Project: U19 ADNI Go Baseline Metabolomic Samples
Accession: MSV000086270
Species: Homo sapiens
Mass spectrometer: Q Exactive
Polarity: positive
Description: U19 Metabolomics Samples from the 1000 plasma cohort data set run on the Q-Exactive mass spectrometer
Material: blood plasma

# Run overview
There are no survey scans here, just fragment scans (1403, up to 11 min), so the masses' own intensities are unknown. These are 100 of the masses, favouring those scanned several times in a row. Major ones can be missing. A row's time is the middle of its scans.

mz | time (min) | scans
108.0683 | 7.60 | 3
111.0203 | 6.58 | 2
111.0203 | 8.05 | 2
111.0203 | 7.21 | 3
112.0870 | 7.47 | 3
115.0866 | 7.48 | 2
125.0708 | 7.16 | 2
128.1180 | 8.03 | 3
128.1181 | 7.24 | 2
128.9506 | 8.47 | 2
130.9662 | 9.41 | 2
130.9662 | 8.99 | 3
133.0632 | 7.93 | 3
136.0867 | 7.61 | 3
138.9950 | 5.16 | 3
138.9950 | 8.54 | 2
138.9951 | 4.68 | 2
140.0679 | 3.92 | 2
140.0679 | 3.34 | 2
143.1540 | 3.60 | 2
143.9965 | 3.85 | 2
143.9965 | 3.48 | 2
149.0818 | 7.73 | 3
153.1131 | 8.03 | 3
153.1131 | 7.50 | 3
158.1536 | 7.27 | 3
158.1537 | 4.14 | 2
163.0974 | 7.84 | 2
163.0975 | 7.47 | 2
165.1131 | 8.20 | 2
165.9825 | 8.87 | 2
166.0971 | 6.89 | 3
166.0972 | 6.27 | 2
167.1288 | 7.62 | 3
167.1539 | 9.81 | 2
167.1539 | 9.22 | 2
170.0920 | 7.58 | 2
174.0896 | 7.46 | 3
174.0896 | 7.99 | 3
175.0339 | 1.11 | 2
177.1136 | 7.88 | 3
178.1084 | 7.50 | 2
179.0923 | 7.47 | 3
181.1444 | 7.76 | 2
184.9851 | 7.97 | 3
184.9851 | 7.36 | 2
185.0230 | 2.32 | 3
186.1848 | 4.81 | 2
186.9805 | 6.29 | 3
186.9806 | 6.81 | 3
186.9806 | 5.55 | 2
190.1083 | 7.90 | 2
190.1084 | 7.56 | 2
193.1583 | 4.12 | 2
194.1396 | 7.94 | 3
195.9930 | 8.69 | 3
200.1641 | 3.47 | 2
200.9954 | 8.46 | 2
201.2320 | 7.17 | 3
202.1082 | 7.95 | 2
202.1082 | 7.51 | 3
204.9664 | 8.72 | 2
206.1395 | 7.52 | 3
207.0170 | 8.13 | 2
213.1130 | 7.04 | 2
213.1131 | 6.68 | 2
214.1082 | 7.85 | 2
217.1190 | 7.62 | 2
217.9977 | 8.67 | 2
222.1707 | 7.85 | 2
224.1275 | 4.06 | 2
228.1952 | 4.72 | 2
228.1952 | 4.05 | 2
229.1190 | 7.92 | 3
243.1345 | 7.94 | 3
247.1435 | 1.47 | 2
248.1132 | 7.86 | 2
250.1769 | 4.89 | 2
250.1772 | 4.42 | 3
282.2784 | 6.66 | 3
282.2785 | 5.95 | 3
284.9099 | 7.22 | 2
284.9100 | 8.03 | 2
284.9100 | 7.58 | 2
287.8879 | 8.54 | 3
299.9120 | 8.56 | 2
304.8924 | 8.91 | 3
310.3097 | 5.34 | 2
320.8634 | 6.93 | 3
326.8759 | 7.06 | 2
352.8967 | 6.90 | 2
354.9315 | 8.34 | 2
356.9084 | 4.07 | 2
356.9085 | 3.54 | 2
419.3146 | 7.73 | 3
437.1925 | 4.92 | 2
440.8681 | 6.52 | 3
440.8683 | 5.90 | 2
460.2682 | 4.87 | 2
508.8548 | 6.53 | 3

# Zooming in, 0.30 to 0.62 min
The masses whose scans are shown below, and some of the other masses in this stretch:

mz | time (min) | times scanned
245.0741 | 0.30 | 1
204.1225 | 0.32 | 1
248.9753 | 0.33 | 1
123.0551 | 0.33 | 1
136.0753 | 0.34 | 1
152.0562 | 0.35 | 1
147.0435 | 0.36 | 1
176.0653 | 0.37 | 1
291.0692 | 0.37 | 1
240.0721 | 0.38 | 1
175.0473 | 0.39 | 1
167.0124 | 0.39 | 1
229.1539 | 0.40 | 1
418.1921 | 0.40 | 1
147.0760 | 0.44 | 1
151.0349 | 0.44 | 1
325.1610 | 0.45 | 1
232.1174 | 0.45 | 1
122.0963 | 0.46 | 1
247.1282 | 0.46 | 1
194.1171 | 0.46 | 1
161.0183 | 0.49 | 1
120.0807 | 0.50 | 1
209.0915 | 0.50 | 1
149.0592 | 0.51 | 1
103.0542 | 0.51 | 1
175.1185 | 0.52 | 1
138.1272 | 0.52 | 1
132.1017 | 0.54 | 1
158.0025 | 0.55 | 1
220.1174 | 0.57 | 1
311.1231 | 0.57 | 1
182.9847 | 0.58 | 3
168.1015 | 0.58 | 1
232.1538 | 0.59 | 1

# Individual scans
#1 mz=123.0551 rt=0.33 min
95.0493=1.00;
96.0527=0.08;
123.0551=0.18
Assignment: Ion formula C6H7N2O+; adduct and structure open.

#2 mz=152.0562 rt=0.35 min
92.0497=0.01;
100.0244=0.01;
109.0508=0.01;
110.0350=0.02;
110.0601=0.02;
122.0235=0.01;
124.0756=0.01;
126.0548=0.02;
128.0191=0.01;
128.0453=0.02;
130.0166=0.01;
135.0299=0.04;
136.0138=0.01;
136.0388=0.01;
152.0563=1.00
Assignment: Ion formula C5H6N5O+; adduct and structure open.

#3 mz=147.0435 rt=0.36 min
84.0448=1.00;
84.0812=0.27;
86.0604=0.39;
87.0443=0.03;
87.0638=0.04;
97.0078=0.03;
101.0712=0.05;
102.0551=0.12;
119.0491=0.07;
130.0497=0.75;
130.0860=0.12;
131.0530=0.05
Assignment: By mass alone: 86.0604 C4H8NO+, 84.0812 C5H10N+, 84.0448 C4H6NO+. Possible markers: 84.0812 (lysine or pipecolate immonium), 84.0448 (glutamate or glutamine fragment).

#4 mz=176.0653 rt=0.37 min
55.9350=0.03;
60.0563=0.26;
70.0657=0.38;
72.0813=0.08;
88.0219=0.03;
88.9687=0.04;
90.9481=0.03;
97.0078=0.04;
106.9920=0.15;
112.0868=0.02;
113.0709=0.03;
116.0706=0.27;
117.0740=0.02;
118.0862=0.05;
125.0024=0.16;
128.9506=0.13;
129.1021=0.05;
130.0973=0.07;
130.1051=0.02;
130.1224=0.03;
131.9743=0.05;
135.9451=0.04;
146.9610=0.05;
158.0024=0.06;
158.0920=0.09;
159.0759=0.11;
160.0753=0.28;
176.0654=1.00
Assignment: By mass alone: 113.0709 C5H9N2O+.

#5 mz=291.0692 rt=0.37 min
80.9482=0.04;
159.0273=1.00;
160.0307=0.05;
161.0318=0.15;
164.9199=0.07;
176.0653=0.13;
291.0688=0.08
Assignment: Likely Inosine, O=c1nc[nH]c2c1ncn2C1OC(CO)C(O)C1O (C10H12N4O5, [M+Na]+).
Peak formulas, by exact mass: 291.0688: C10H12N4NaO5+ (precursor); 159.0273: C5H4N4NaO+ (C5H8O4 lost)
Chance of each structure for C10H12N4O5 [M+Na]+: Inosine, O=c1nc[nH]c2c1ncn2C1OC(CO)C(O)C1O, p=0.81; Allopurinol riboside, OCC1OC(n2ncc3c(O)ncnc32)C(O)C1O, p=0.03; not listed, p=0.16

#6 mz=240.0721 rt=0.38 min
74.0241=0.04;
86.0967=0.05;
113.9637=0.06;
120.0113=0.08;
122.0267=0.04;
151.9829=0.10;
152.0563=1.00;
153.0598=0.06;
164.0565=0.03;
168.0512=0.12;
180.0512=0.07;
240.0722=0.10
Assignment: Likely 9-Carboxymethoxymethylguanine, Nc1nc2c(ncn2COCC(=O)O)c(=O)[nH]1 (C8H9N5O4, [M+H]+).
Peak formulas, by exact mass: 240.0722: C8H10N5O4+ (precursor); 180.0512: C6H6N5O2+ (piece *OCn1cnc2c(=O)[nH]c(N)nc21); 168.0512: C5H6N5O2+ (C3H4O2 lost); 152.0563: C5H6N5O+ protonated guanine; 74.0241: C2H4NO2+ (C6H6N4O2 lost)
Chance of each structure for C8H9N5O4 [M+H]+: 9-Carboxymethoxymethylguanine, Nc1nc2c(ncn2COCC(=O)O)c(=O)[nH]1, p=0.71; not listed, p=0.29

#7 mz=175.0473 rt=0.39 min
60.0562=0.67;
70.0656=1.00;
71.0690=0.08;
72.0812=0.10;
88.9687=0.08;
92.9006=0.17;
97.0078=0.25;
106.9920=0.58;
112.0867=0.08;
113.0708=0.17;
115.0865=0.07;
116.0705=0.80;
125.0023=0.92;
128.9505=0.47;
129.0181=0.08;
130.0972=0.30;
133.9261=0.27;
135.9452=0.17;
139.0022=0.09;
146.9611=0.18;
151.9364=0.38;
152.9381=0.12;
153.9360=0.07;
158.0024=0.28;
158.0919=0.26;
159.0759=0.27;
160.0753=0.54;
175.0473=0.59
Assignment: Best ion formula, uncertain: C7H8N2NaO2+. This ion alone may not settle the call. Some main peaks are unassigned, so the spectrum may be mixed.

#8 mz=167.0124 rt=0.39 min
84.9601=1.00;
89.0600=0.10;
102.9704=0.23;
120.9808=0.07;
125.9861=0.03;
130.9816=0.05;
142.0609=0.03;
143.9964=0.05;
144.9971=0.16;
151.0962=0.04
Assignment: Likely inorganic or metal-containing ion.

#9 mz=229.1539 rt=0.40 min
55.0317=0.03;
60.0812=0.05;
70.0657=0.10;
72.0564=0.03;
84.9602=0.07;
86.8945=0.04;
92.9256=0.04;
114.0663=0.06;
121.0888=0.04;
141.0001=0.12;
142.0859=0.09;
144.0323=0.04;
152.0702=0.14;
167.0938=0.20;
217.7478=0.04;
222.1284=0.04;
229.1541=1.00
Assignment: Best ion formula, uncertain: C11H21N2O3+. This scan alone may not settle the call.
Peak formulas, by exact mass: 229.1541: C11H21N2O3+ (precursor); 167.0938: C9H13NO2+•; 152.0702: C8H10NO2+; 142.0859: C7H12NO2+ (C4H9NO lost); 121.0888: C8H11N+•; 70.0657: C4H8N+ (C7H13NO3 lost); 60.0812: C3H10N+ (C8H11NO3 lost)

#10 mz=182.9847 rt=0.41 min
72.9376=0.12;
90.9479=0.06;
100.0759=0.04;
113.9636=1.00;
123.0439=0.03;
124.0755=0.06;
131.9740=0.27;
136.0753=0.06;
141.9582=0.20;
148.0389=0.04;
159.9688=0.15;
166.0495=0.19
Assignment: Likely inorganic or metal-containing ion.

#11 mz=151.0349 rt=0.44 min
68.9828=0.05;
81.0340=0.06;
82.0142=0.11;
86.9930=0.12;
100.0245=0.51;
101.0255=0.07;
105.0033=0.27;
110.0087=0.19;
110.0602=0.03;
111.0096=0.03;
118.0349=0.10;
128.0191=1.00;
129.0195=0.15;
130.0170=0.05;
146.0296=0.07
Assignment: Reads as magnesium adduct ion (MgC5H7N2O2+).

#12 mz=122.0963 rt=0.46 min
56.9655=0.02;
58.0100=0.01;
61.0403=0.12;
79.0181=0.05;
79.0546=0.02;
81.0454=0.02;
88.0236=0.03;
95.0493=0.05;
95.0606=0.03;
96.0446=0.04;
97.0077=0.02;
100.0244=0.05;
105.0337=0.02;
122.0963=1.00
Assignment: Best ion formula, uncertain: C8H12N+. This scan alone may not settle the call.

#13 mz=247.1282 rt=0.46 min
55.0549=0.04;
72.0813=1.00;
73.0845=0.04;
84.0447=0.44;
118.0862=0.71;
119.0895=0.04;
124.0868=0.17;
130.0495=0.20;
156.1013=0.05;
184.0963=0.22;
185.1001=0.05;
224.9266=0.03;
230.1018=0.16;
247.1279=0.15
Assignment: Likely gamma-glutamylvaline, CC(C)C(NC(=O)CCC(N)C(=O)O)C(=O)O (C10H18N2O5, [M+H]+).
Peak formulas, by exact mass: 247.1279: C10H19N2O5+ (precursor); 230.1018: C10H16NO5+ (NH3 lost); 184.0963: C9H14NO3+ (CH5NO2 lost); 156.1013: C8H14NO2+ (C2H5NO3 lost); 130.0495: C5H8NO3+ (piece *C(=O)CCC(N)C(=O)O); 118.0862: C5H12NO2+ (piece *NC(C(=O)O)C(C)C); 84.0447: C4H6NO+ (C6H13NO4 lost); 72.0813: C4H10N+ valine immonium; 55.0549: C4H7+ (C6H12N2O5 lost)
Chance of each structure for C10H18N2O5 [M+H]+: gamma-glutamylvaline, CC(C)C(NC(=O)CCC(N)C(=O)O)C(=O)O, p=0.70; 2-amino-5-[[(1S)-1-carboxybutyl]amino]-5-oxopentanoic acid, CCCC(NC(=O)CCC(N)C(=O)O)C(=O)O, p=0.04; not listed, p=0.26

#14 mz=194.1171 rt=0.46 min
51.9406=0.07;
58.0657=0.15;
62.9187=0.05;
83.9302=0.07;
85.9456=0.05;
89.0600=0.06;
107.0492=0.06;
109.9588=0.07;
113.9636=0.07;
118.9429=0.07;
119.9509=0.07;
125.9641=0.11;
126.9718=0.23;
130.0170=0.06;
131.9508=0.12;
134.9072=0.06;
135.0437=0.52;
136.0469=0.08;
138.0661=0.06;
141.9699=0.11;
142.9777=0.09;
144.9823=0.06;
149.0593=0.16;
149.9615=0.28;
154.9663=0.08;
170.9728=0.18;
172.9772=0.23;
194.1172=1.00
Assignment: Ion formula C11H16NO2+; adduct and structure open. This scan alone may not settle the call.

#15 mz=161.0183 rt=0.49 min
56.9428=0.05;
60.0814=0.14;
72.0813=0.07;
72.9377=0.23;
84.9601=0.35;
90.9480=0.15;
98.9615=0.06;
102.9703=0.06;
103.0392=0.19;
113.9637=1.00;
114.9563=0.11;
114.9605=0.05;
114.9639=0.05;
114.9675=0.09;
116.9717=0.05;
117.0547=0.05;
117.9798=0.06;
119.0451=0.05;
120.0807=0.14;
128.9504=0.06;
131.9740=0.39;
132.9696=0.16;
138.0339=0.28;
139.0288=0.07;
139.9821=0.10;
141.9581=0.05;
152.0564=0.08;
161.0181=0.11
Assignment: Likely inorganic or metal-containing ion.

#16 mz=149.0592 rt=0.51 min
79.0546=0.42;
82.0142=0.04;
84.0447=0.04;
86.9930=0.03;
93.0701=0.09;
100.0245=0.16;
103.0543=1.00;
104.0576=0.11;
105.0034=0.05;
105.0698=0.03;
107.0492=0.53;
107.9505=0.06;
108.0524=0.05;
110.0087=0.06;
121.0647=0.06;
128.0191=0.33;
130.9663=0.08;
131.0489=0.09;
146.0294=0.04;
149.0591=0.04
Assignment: C9H9O2+; most likely C9H8O2 as [M+H]+. No structure assigned.
Peak formulas, by exact mass: 149.0591: C9H9O2+ (precursor); 131.0489: C9H7O+ (H2O lost); 121.0647: C8H9O+ (CO lost); 107.0492: C7H7O+ (C2H2O lost); 103.0543: C8H7+ (CH2O2 lost); 93.0701: C7H9+ (C2O2 lost); 79.0546: C6H7+ (C3H2O2 lost)
Chance of each structure: O=C(O)CC(O)c1ccccc1 as [M+H-H2O]+, p=0.16; 3-Isochromanone, O=C1Cc2ccccc2CO1 as [M+H]+, p=0.03; not listed, p=0.81

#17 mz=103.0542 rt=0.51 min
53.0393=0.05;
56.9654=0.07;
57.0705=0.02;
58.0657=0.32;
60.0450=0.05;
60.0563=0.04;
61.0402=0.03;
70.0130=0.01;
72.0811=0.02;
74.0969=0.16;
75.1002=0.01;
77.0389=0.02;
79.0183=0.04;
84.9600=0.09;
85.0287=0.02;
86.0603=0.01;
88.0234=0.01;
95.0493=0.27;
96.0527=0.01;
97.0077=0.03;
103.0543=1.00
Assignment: Best ion formula, uncertain: C8H7+. The call may need more than this one scan.

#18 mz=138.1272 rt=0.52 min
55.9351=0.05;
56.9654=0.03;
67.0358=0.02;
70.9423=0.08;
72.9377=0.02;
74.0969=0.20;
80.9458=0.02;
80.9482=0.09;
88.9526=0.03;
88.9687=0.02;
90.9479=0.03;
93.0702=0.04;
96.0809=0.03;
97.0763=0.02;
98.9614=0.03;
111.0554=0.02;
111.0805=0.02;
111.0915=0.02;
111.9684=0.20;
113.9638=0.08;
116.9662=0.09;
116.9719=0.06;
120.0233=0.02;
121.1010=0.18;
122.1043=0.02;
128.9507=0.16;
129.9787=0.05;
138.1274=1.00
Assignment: Ion formula C9H16N+; adduct and structure open.

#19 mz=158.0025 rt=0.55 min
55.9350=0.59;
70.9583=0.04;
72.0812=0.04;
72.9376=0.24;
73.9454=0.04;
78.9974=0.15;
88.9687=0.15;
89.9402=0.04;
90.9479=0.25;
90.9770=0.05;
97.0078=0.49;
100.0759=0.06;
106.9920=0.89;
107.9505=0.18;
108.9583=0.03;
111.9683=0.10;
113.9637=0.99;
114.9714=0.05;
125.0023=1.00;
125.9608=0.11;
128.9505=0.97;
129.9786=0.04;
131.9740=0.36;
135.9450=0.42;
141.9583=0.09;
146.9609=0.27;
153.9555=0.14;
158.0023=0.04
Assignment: Likely inorganic or metal-containing ion. This scan alone may not settle the call.

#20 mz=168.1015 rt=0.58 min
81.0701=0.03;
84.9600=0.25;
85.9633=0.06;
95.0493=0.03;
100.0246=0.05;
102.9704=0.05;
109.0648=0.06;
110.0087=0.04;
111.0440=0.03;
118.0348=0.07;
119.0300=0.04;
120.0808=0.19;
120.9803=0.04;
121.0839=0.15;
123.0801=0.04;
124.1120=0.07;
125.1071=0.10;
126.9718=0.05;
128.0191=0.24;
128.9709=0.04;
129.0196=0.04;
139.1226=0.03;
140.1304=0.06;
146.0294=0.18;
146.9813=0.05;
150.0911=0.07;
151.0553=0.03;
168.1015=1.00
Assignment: Best ion formula, uncertain: C9H14NO2+.

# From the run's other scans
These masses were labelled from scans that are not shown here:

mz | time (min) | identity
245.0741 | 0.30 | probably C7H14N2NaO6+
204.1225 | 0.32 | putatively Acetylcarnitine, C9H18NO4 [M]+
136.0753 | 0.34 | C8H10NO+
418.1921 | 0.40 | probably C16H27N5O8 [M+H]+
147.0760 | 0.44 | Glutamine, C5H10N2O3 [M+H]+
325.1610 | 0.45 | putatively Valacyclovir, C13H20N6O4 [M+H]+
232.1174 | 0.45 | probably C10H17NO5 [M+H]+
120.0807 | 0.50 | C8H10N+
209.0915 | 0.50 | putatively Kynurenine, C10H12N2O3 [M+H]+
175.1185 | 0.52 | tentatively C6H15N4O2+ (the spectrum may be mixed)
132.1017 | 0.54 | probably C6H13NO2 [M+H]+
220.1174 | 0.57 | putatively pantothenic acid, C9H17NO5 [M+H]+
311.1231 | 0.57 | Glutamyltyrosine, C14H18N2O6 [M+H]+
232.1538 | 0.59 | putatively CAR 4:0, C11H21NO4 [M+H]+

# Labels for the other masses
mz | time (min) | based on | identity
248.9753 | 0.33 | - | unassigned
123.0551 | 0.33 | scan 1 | probably C6H7N2O+
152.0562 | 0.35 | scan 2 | probably C5H6N5O+
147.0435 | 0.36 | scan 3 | unassigned
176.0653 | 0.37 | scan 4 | unassigned
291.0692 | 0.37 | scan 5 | likely Inosine, C10H12N4O5 [M+Na]+
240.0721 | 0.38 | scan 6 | likely 9-Carboxymethoxymethylguanine, C8H9N5O4 [M+H]+
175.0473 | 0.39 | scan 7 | tentatively C7H8N2NaO2+ (the spectrum may be mixed)
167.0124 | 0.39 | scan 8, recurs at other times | probably an inorganic or metal-containing ion (perhaps background, or a peak's tail)
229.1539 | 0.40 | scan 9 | tentatively C11H21N2O3+
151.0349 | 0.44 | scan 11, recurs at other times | probably a magnesium adduct ion (perhaps background, or a peak's tail)
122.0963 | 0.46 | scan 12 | tentatively C8H12N+
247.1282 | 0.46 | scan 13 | likely gamma-glutamylvaline, C10H18N2O5 [M+H]+
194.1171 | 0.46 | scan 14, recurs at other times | probably C11H16NO2+ (perhaps background, or a peak's tail)
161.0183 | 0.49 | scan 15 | probably an inorganic or metal-containing ion
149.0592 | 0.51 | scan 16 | probably C9H8O2 [M+H]+
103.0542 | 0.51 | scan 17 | tentatively C8H7+
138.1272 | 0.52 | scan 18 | probably C9H16N+
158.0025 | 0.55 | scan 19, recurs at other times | probably an inorganic or metal-containing ion (perhaps background, or a peak's tail)
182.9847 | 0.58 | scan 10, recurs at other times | probably an inorganic or metal-containing ion (perhaps background, or a peak's tail)
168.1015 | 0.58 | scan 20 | tentatively C9H14NO2+